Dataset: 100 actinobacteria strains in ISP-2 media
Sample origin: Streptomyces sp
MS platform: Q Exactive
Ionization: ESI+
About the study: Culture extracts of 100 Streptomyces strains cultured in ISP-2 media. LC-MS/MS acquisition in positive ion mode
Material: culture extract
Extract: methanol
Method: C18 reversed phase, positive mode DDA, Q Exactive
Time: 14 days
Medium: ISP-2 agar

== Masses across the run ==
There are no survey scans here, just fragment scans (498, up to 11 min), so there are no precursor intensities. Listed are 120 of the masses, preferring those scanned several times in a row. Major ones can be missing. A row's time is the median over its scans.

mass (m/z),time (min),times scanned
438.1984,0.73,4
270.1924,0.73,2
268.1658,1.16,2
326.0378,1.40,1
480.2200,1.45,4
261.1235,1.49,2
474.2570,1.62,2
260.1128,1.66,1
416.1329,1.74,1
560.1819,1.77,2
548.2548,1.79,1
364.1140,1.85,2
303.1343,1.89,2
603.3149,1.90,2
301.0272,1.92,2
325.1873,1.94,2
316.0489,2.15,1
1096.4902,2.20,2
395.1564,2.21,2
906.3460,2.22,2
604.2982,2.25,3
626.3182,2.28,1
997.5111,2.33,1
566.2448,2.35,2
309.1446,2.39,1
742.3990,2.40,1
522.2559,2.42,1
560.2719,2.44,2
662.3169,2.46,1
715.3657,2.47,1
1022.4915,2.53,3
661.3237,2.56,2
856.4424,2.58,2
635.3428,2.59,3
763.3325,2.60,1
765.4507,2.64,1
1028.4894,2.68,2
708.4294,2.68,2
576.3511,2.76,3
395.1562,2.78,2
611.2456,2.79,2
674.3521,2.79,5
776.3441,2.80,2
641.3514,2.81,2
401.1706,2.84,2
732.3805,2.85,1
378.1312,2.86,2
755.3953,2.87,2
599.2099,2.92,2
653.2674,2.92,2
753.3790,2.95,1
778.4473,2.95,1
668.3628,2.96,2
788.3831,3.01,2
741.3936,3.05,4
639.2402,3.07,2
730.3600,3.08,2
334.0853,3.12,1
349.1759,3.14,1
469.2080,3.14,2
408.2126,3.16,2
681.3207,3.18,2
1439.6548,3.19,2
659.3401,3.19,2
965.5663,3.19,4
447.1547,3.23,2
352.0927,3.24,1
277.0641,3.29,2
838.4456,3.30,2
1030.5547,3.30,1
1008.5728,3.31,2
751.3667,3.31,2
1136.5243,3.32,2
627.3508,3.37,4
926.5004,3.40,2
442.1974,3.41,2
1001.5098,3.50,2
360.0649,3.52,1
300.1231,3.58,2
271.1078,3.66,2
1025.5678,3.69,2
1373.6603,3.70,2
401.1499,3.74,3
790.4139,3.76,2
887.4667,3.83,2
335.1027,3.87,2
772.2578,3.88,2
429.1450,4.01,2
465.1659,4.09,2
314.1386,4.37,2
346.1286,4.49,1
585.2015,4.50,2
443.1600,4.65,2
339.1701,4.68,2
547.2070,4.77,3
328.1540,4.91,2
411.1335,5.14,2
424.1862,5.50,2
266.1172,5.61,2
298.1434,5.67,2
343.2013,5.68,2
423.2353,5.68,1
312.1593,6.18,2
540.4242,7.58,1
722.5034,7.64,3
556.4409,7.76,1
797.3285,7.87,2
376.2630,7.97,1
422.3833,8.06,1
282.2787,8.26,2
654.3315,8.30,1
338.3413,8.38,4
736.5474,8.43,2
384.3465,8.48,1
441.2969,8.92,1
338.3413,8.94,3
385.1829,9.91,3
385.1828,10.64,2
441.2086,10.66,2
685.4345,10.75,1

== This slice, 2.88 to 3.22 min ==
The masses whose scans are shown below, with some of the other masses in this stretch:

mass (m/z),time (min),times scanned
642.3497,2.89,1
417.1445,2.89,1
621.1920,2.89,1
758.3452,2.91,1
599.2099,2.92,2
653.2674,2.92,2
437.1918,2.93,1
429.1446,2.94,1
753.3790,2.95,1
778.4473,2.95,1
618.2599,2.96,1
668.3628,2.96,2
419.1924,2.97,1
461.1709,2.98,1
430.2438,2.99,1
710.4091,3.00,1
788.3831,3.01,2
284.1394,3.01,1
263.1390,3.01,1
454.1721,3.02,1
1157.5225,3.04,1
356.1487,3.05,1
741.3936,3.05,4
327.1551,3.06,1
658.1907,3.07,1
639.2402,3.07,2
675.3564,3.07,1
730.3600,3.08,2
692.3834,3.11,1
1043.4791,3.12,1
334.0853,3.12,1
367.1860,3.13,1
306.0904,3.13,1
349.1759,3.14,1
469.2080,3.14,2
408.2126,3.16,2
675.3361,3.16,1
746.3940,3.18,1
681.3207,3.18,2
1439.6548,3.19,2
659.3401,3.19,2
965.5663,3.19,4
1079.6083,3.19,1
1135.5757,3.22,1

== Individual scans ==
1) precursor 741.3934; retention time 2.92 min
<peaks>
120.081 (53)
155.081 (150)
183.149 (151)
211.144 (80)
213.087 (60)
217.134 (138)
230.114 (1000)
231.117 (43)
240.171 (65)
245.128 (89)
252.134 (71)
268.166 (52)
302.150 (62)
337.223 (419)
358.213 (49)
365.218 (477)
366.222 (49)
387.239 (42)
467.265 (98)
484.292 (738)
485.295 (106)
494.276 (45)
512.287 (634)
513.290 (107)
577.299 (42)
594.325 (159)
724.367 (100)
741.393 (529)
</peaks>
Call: [M+H]+ of C36H52N8O9; a weak lead is CCC(C)C(NC(=O)C1CCCN1C(=O)CNC(=O)C1CCCN1C(=O)C(N)Cc1ccccc1)C(=O)N1CCCC1C(=O)NC(CC(N)=O)C(=O)O or something close to it.
Peak assignments:
- 741.393 precursor
- 724.367 C36H50N7O9+ loss of NH3
- 594.325 C27H44N7O8+
- 577.299 C27H41N6O8+
- 358.213 C20H28N3O3+
- 302.150 C16H20N3O3+
- 268.166 C13H22N3O3+
- 252.134 C12H18N3O3+
- 245.128 C14H17N2O2+
- 240.171 C12H22N3O2+
- 230.114 C9H16N3O4+
- 217.134 C13H17N2O+
- 213.087 C9H13N2O4+
- 211.144 C11H19N2O2+
- 183.149 C10H19N2O+
- 155.081 C7H11N2O2+
- 120.081 C8H10N+

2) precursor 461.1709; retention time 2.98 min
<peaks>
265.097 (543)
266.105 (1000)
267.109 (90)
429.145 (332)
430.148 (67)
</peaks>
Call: Best ion formula, uncertain: C26H25N2O6+.
Peak assignments:
- 429.145 C25H21N2O5+ loss of CH4O
- 266.105 C16H14N2O2+•
- 265.097 C16H13N2O2+

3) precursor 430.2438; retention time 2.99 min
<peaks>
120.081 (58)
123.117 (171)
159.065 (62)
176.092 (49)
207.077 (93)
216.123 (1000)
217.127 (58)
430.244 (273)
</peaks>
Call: Likely COC(=O)CCC(=O)OCCN1C(C)(C)CC(OC(=O)CCC(=O)OC)CC1(C)C (C21H35NO8, [M+H]+).
Peak assignments:
- 430.244 precursor
- 216.123 C10H18NO4+
- 176.092 C7H14NO4+
- 159.065 C7H11O4+ (*CCOC(=O)CCC(=O)OC)
- 123.117 C9H15+
- 120.081 C8H10N+
Ranked candidates for C21H35NO8 [M+H]+:
- COC(=O)CCC(=O)OCCN1C(C)(C)CC(OC(=O)CCC(=O)OC)CC1(C)C 0.74
- other 0.26

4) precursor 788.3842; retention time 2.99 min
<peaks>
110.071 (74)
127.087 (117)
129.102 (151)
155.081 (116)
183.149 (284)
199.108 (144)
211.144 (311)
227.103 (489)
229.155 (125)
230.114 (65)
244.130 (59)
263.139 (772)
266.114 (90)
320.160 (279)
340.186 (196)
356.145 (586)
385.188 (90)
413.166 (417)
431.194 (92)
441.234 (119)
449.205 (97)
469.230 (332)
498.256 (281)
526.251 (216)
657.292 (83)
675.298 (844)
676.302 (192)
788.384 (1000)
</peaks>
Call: Ion C37H54N7O12+, likely [M+H]+ of C37H53N7O12; structure open.
Peak assignments:
- 788.384 precursor
- 675.298 C31H43N6O11+
- 526.251 C23H36N5O9+
- 385.188 C20H25N4O4+
- 263.139 C14H19N2O3+
- 229.155 C11H21N2O3+
- 227.103 C10H15N2O4+
- 211.144 C11H19N2O2+
- 199.108 C9H15N2O3+
- 183.149 C10H19N2O+
- 155.081 C7H11N2O2+
- 127.087 C6H11N2O+
- 110.071 C5H8N3+
Ranked candidates for C37H53N7O12 [M+H]+:
- CCC(C)C(N)C(=O)N1CCCC1C(=O)NC(CCC(=O)O)C(=O)NC(CCC(=O)O)C(=O)NCC(=O)N1CCCC1C(=O)NC(Cc1ccccc1)C(=O)O (in silico) 0.13
- other 0.87

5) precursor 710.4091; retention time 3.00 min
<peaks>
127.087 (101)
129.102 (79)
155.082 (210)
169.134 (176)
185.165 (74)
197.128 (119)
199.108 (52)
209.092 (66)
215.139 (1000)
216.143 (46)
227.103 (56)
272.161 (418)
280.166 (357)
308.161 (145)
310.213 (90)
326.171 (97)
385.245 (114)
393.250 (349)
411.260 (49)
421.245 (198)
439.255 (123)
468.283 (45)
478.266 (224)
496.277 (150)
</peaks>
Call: [M+H]+ of C33H55N7O10; a weak lead is CC(C)CC(NC(=O)C(NC(=O)C1CCCN1C(=O)C(N)CCC(=O)O)C(C)C)C(=O)NCC(=O)N1CCCC1C(=O)NC(C(=O)O)C(C)C or something close to it. Likely class: Polypeptides.
Peak assignments:
- 496.277 C23H38N5O7+
- 310.213 C16H28N3O3+
- 280.166 C14H22N3O3+
- 215.139 C10H19N2O3+
- 209.092 C10H13N2O3+
- 199.108 C9H15N2O3+
- 197.128 C10H17N2O2+
- 185.165 C10H21N2O+
- 169.134 C9H17N2O+
- 155.082 C7H11N2O2+
- 127.087 C6H11N2O+

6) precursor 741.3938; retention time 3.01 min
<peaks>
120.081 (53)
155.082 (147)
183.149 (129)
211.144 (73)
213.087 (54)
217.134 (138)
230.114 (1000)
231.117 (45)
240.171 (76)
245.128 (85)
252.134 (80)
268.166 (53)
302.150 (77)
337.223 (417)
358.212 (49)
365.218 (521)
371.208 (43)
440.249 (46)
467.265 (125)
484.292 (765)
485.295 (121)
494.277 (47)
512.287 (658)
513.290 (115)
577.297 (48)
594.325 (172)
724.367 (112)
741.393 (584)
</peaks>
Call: Ion C36H53N8O9+, likely [M+H]+ of C36H52N8O9; structure open.
Peak assignments:
- 741.393 precursor
- 724.367 C36H50N7O9+ loss of NH3
- 594.325 C27H44N7O8+
- 577.297 C27H41N6O8+
- 440.249 C20H34N5O6+
- 358.212 C20H28N3O3+
- 302.150 C16H20N3O3+
- 268.166 C13H22N3O3+
- 252.134 C12H18N3O3+
- 245.128 C14H17N2O2+
- 240.171 C12H22N3O2+
- 217.134 C13H17N2O+
- 213.087 C9H13N2O4+
- 211.144 C11H19N2O2+
- 183.149 C10H19N2O+
- 155.082 C7H11N2O2+
- 120.081 C8H10N+
Ranked candidates for C36H52N8O9 [M+H]+:
- CCC(C)C(NC(=O)C1CCCN1C(=O)CNC(=O)C1CCCN1C(=O)C(N)Cc1ccccc1)C(=O)N1CCCC1C(=O)NC(CC(N)=O)C(=O)O 0.47
- other 0.53

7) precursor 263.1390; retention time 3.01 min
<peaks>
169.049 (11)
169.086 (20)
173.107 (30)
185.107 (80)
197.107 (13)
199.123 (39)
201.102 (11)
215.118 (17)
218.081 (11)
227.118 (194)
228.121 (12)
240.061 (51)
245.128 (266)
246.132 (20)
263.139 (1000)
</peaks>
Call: Ion formula C14H19N2O3+; adduct and structure open. May be an in-source fragment.
Peak assignments:
- 263.139 precursor
- 245.128 C14H17N2O2+ loss of H2O
- 227.118 C14H15N2O+ loss of 2 H2O
- 218.081 C12H12NO3+ loss of C2H7N
- 215.118 C13H15N2O+ loss of CH4O2
- 201.102 C12H13N2O+ loss of C2H6O2
- 199.123 C13H15N2+ loss of CH2O2 + H2O
- 197.107 C13H13N2+
- 185.107 C12H13N2+ loss of C2H6O3
- 173.107 C11H13N2+ loss of C3H6O3
- 169.086 C9H13O3+ loss of C5H6N2

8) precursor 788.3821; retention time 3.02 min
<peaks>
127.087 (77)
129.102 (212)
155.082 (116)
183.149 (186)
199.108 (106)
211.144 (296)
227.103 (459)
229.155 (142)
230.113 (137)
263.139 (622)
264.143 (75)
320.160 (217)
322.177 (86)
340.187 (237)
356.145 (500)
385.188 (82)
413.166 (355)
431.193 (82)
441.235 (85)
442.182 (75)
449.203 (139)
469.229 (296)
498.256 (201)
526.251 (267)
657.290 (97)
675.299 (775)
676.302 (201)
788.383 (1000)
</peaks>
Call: Ion C37H54N7O12+, likely [M+H]+ of C37H53N7O12; structure open.
Peak assignments:
- 788.383 precursor
- 526.251 C23H36N5O9+
- 263.139 C14H19N2O3+
- 230.113 C9H16N3O4+
- 229.155 C11H21N2O3+
- 227.103 C10H15N2O4+
- 211.144 C11H19N2O2+
- 199.108 C9H15N2O3+
- 183.149 C10H19N2O+
- 155.082 C7H11N2O2+
- 127.087 C6H11N2O+
Ranked candidates for C37H53N7O12 [M+H]+:
- CCC(C)C(N)C(=O)N1CCCC1C(=O)NC(CCC(=O)O)C(=O)NC(CCC(=O)O)C(=O)NCC(=O)N1CCCC1C(=O)NC(Cc1ccccc1)C(=O)O (in silico) 0.13
- other 0.87

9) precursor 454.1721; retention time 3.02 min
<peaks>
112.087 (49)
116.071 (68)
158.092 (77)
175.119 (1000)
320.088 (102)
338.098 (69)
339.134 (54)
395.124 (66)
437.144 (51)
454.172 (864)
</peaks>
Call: Ranked ion formulas (unconfirmed): C22H24N5O6+, score 0.51. The first would be C22H23N5O6 as [M+H]+. Assuming C22H24N5O6+: assigned ions: 437.144 C22H21N4O6+, 395.124 C21H19N2O6+, 339.134 C19H19N2O4+, 320.088 C14H14N3O6+, 175.119 C6H15N4O2+, 158.092 C6H12N3O2+, 116.071 C5H10NO2+, 112.087 C5H10N3+. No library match.

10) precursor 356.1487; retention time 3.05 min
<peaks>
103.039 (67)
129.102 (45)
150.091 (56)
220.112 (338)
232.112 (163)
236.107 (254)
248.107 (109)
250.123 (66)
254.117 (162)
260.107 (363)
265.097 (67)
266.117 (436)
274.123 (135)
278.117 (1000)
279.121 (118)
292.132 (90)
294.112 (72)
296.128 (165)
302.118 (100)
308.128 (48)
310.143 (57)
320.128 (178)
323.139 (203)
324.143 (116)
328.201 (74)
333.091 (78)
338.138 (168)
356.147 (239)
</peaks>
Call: Ion C20H22NO5+, likely [M+H]+ of C20H21NO5; structure open.
Peak assignments:
- 356.147 precursor
- 338.138 C20H20NO4+ loss of H2O
- 320.128 C20H18NO3+ loss of 2 H2O
- 310.143 C19H20NO3+ loss of CH2O2
- 308.128 C19H18NO3+ loss of CH4O2
- 302.118 C20H16NO2+ loss of 3 H2O
- 296.128 C18H18NO3+ loss of C2H4O2
- 294.112 C18H16NO3+ loss of C2H6O2
- 292.132 C19H18NO2+ loss of CH2O2 + H2O
- 278.117 C18H16NO2+ loss of C2H6O3
- 274.123 C19H16NO+
- 266.117 C17H16NO2+ loss of C3H6O3
- 260.107 C18H14NO+
- 254.117 C16H16NO2+
- 250.123 C17H16NO+
- 248.107 C17H14NO+
- 236.107 C16H14NO+
- 232.112 C17H14N+
- 220.112 C16H14N+
- 150.091 C9H12NO+
- 103.039 C4H7O3+

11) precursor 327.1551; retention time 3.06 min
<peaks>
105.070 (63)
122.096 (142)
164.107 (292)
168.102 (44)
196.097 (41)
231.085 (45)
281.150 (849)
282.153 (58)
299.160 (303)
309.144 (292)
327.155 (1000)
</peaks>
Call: Ion formula C15H23N2O6+; adduct and structure open.
Peak assignments:
- 327.155 precursor
- 309.144 C15H21N2O5+ loss of H2O
- 299.160 C14H23N2O5+ loss of CO
- 281.150 C14H21N2O4+ loss of CH2O2
- 196.097 C10H14NO3+
- 168.102 C9H14NO2+
- 164.107 C10H14NO+
- 122.096 C8H12N+
- 105.070 C8H9+

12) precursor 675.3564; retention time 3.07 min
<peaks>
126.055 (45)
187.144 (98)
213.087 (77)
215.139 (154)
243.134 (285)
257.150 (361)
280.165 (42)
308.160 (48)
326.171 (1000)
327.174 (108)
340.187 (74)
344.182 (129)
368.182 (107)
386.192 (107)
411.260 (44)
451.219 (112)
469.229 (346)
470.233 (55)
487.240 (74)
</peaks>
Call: No formula scored well. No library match.

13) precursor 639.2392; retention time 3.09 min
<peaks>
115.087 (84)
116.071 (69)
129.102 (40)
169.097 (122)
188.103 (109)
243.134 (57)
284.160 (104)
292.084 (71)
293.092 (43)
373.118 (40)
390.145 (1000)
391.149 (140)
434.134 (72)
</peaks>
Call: Best ion formula, uncertain: C28H36N6NaO10+. Another ion of the same compound would help confirm this.
Peak assignments:
- 293.092 C17H13N2O3+
- 284.160 C13H22N3O4+
- 188.103 C7H14N3O3+
- 169.097 C8H13N2O2+
- 116.071 C5H10NO2+
- 115.087 C5H11N2O+

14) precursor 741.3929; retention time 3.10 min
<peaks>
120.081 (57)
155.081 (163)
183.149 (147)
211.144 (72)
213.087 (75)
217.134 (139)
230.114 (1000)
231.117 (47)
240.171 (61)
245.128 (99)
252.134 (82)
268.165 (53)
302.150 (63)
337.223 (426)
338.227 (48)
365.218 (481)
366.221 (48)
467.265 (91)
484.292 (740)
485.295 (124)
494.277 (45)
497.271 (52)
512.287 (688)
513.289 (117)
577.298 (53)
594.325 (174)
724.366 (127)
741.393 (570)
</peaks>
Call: [M+H]+ of C36H52N8O9; a weak lead is CCC(C)C(NC(=O)C1CCCN1C(=O)CNC(=O)C1CCCN1C(=O)C(N)Cc1ccccc1)C(=O)N1CCCC1C(=O)NC(CC(N)=O)C(=O)O or something close to it.
Peak assignments:
- 741.393 precursor
- 724.366 C36H50N7O9+ loss of NH3
- 594.325 C27H44N7O8+
- 577.298 C27H41N6O8+
- 302.150 C16H20N3O3+
- 268.165 C13H22N3O3+
- 252.134 C12H18N3O3+
- 245.128 C14H17N2O2+
- 240.171 C12H22N3O2+
- 230.114 C9H16N3O4+
- 217.134 C13H17N2O+
- 213.087 C9H13N2O4+
- 211.144 C11H19N2O2+
- 183.149 C10H19N2O+
- 155.081 C7H11N2O2+
- 120.081 C8H10N+

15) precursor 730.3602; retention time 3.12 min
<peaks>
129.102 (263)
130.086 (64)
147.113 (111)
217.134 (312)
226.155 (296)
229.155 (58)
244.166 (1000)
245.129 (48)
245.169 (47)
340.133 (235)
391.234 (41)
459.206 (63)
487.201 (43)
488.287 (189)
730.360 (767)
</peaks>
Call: Ion C35H52N7O8S+, likely [M+H]+ of C35H51N7O8S; structure open.
Peak assignments:
- 730.360 precursor
- 487.201 C24H31N4O5S+
- 245.129 C14H17N2O2+
- 244.166 C11H22N3O3+
- 229.155 C11H21N2O3+
- 226.155 C11H20N3O2+
- 217.134 C13H17N2O+
- 147.113 C6H15N2O2+
- 130.086 C6H12NO2+
Ranked candidates for C35H51N7O8S [M+H]+:
- CSCCC(NC(=O)C1CCC(=O)N1)C(=O)N1CCCC1C(=O)NC(Cc1ccccc1)C(=O)N1CCCC1C(=O)NC(CCCCN)C(=O)O (in silico) 0.23
- other 0.77

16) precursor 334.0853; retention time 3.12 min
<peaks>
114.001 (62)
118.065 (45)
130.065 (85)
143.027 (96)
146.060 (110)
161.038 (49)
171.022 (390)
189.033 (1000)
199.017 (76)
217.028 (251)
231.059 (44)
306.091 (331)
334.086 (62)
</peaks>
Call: Ion C15H16N3O4S+, likely [M+H]+ of C15H15N3O4S; structure open. Likely class: Carboxylic acids and derivatives.
Peak assignments:
- 334.086 precursor
- 306.091 C14H16N3O3S+ loss of CO
- 231.059 C12H11N2OS+
- 217.028 C7H9N2O4S+
- 199.017 C7H7N2O3S+
- 146.060 C9H8NO+
- 143.027 C5H7N2OS+
- 130.065 C9H8N+
- 118.065 C8H8N+
- 114.001 C4H4NOS+
Ranked candidates for C15H15N3O4S [M+H]+:
- O=C(O)CNC(=O)C1CSC(c2c[nH]c3ccccc23)C(=O)N1 (in silico) 0.15
- O=CN1C(C(=O)NCC(=O)O)CSC1c1c[nH]c2ccccc12 (in silico) 0.03
- other 0.82

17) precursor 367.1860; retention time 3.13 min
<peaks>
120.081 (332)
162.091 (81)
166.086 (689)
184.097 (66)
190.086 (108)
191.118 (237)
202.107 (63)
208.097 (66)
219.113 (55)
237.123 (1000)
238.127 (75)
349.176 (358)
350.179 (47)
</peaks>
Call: Ion formula C18H27N2O6+; adduct and structure open. Likely class: Peptidomimetics.
Peak assignments:
- 349.176 C18H25N2O5+ loss of H2O
- 237.123 C12H17N2O3+
- 219.113 C12H15N2O2+
- 208.097 C11H14NO3+
- 202.107 C9H16NO4+
- 191.118 C11H15N2O+
- 190.086 C11H12NO2+
- 184.097 C9H14NO3+
- 166.086 C9H12NO2+
- 162.091 C10H12NO+
- 120.081 C8H10N+

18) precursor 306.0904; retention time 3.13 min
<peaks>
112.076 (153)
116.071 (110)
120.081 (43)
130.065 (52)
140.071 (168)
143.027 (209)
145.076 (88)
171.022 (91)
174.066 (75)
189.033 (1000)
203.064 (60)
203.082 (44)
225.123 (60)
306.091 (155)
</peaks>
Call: Best ion formula, uncertain: C14H16N3O3S+.
Peak assignments:
- 306.091 precursor
- 203.082 C11H11N2O2+
- 203.064 C11H11N2S+
- 189.033 C6H9N2O3S+
- 174.066 C9H8N3O+
- 171.022 C6H7N2O2S+
- 145.076 C9H9N2+
- 143.027 C5H7N2OS+
- 140.071 C7H10NO2+
- 130.065 C9H8N+
- 120.081 C8H10N+
- 116.071 C5H10NO2+
- 112.076 C6H10NO+

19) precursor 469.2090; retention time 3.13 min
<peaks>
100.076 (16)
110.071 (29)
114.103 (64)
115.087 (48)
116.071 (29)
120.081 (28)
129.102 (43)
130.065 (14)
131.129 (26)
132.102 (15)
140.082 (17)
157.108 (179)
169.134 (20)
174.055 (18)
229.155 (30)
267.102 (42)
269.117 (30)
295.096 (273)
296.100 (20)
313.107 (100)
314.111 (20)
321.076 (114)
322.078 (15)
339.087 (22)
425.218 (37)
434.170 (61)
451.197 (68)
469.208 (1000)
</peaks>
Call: Ion C24H29N4O6+, likely [M+H]+ of C24H28N4O6; structure open.
Peak assignments:
- 469.208 precursor
- 451.197 C24H27N4O5+ loss of H2O
- 434.170 C24H24N3O5+ loss of H2O + NH3
- 425.218 C23H29N4O4+ loss of CO2
- 339.087 C19H15O6+
- 321.076 C19H13O5+
- 313.107 C18H17O5+
- 295.096 C18H15O4+
- 269.117 C17H17O3+
- 267.102 C17H15O3+
- 229.155 C11H21N2O3+
- 174.055 C10H8NO2+
- 169.134 C9H17N2O+
- 157.108 C6H13N4O+
- 140.082 C6H10N3O+
- 132.102 C6H14NO2+
- 131.129 C5H15N4+
- 130.065 C9H8N+
- 120.081 C8H10N+
- 116.071 C5H10NO2+
- 115.087 C5H11N2O+
- 114.103 C5H12N3+
- 110.071 C5H8N3+
- 100.076 C5H10NO+

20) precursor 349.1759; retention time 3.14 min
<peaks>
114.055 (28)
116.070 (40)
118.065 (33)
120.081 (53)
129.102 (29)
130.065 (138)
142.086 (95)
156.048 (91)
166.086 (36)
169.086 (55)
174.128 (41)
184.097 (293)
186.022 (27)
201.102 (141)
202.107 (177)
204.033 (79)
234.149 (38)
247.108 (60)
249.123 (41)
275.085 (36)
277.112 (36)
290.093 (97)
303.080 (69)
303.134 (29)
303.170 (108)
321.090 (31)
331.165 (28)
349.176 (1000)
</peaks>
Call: Ion C18H25N2O5+, likely [M+H]+ of C18H24N2O5; structure open.
Peak assignments:
- 349.176 precursor
- 331.165 C18H23N2O4+ loss of H2O
- 303.170 C17H23N2O3+ loss of CH2O2
- 303.134 C16H19N2O4+ loss of C2H6O
- 249.123 C13H17N2O3+
- 247.108 C13H15N2O3+
- 234.149 C14H20NO2+
- 202.107 C9H16NO4+
- 201.102 C12H13N2O+
- 184.097 C9H14NO3+
- 174.128 C12H16N+
- 169.086 C9H13O3+
- 166.086 C9H12NO2+
- 142.086 C7H12NO2+
- 130.065 C9H8N+
- 120.081 C8H10N+
- 118.065 C8H8N+
- 116.070 C5H10NO2+
- 114.055 C5H8NO2+

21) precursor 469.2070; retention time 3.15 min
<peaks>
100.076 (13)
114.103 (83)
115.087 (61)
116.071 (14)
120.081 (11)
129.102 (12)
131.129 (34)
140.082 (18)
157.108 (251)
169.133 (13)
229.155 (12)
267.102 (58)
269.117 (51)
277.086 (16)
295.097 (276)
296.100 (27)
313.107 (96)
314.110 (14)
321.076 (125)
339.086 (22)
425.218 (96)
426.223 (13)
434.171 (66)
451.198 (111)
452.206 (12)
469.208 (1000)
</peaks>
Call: Ion C24H29N4O6+, likely [M+H]+ of C24H28N4O6; structure open.
Peak assignments:
- 469.208 precursor
- 451.198 C24H27N4O5+ loss of H2O
- 434.171 C24H24N3O5+ loss of H2O + NH3
- 425.218 C23H29N4O4+ loss of CO2
- 339.086 C19H15O6+
- 321.076 C19H13O5+
- 313.107 C18H17O5+
- 295.097 C18H15O4+
- 277.086 C18H13O3+
- 269.117 C17H17O3+
- 267.102 C17H15O3+
- 229.155 C11H21N2O3+
- 169.133 C9H17N2O+
- 157.108 C6H13N4O+
- 140.082 C6H10N3O+
- 131.129 C5H15N4+
- 120.081 C8H10N+
- 116.071 C5H10NO2+
- 115.087 C5H11N2O+
- 114.103 C5H12N3+
- 100.076 C5H10NO+

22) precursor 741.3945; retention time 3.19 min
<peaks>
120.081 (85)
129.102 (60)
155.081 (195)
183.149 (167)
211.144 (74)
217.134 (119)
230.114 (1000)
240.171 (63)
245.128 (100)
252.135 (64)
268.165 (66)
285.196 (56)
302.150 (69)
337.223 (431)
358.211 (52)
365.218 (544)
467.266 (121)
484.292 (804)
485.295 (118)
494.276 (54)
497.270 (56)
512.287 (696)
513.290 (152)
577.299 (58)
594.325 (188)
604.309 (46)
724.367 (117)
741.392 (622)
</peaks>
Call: Ion C36H53N8O9+, likely [M+H]+ of C36H52N8O9; structure open.
Peak assignments:
- 741.392 precursor
- 724.367 C36H50N7O9+ loss of NH3
- 604.309 C28H42N7O8+
- 594.325 C27H44N7O8+
- 302.150 C16H20N3O3+
- 285.196 C18H25N2O+
- 268.165 C13H22N3O3+
- 252.135 C12H18N3O3+
- 245.128 C14H17N2O2+
- 240.171 C12H22N3O2+
- 230.114 C9H16N3O4+
- 217.134 C13H17N2O+
- 211.144 C11H19N2O2+
- 183.149 C10H19N2O+
- 155.081 C7H11N2O2+
- 120.081 C8H10N+
Ranked candidates for C36H52N8O9 [M+H]+:
- CCC(C)C(NC(=O)C1CCCN1C(=O)CNC(=O)C1CCCN1C(=O)C(N)Cc1ccccc1)C(=O)N1CCCC1C(=O)NC(CC(N)=O)C(=O)O 0.47
- other 0.53

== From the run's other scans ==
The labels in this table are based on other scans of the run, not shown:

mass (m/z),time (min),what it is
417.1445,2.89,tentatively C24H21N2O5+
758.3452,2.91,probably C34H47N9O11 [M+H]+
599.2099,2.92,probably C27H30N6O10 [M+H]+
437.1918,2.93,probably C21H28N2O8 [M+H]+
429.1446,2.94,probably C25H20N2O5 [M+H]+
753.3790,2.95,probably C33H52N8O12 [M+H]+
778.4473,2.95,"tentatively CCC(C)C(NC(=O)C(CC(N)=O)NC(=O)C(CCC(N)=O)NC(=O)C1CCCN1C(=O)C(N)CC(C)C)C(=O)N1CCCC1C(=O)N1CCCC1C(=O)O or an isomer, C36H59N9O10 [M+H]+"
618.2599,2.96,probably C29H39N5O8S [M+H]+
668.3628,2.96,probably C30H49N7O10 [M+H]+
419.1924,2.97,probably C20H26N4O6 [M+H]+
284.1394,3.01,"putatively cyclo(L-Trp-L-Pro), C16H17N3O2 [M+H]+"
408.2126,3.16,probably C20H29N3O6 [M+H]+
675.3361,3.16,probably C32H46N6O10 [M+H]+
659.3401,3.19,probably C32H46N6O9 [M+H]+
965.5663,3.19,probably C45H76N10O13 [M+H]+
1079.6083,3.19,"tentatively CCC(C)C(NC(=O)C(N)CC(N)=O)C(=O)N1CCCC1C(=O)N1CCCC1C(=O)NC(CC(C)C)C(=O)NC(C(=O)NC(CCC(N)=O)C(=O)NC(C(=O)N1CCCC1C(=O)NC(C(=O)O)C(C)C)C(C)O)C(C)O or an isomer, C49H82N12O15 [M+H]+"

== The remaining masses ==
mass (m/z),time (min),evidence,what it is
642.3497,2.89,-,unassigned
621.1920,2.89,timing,probably [M+Na]+ of the molecule that gives 599.2099 (C27H30N6O10)
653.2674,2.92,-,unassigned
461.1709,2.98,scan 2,tentatively C26H25N2O6+
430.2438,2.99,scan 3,"likely COC(=O)CCC(=O)OCCN1C(C)(C)CC(OC(=O)CCC(=O)OC)CC1(C)C, C21H35NO8 [M+H]+, usually a lab contaminant"
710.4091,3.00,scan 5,"tentatively CC(C)CC(NC(=O)C(NC(=O)C1CCCN1C(=O)C(N)CCC(=O)O)C(C)C)C(=O)NCC(=O)N1CCCC1C(=O)NC(C(=O)O)C(C)C or an isomer, C33H55N7O10 [M+H]+"
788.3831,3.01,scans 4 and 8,probably C37H53N7O12 [M+H]+
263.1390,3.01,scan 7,C14H19N2O3+
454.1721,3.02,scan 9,unassigned
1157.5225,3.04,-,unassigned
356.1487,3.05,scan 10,probably C20H21NO5 [M+H]+
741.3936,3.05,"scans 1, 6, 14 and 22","tentatively CCC(C)C(NC(=O)C1CCCN1C(=O)CNC(=O)C1CCCN1C(=O)C(N)Cc1ccccc1)C(=O)N1CCCC1C(=O)NC(CC(N)=O)C(=O)O or an isomer, C36H52N8O9 [M+H]+"
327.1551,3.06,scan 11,C15H23N2O6+
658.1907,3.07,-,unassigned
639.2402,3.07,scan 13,tentatively C28H36N6NaO10+
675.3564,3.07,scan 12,unassigned
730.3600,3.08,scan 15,probably C35H51N7O8S [M+H]+
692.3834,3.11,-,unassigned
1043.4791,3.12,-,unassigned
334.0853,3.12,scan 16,probably C15H15N3O4S [M+H]+
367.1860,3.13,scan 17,C18H27N2O6+
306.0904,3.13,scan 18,tentatively C14H16N3O3S+
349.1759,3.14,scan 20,probably C18H24N2O5 [M+H]+
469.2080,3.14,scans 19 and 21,probably C24H28N4O6 [M+H]+
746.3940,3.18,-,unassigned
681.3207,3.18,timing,probably [M+Na]+ of the molecule that gives 659.3401 (C32H46N6O9)
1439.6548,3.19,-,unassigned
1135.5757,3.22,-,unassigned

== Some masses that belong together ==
- At 2.92 min, 2 masses probably come from one molecule, C27H30N6O10: 599.2099 [M+H]+ and 621.1920 [M+Na]+.
- At 3.19 min, 2 masses probably come from one molecule, C32H46N6O9: 659.3401 [M+H]+ and 681.3207 [M+Na]+.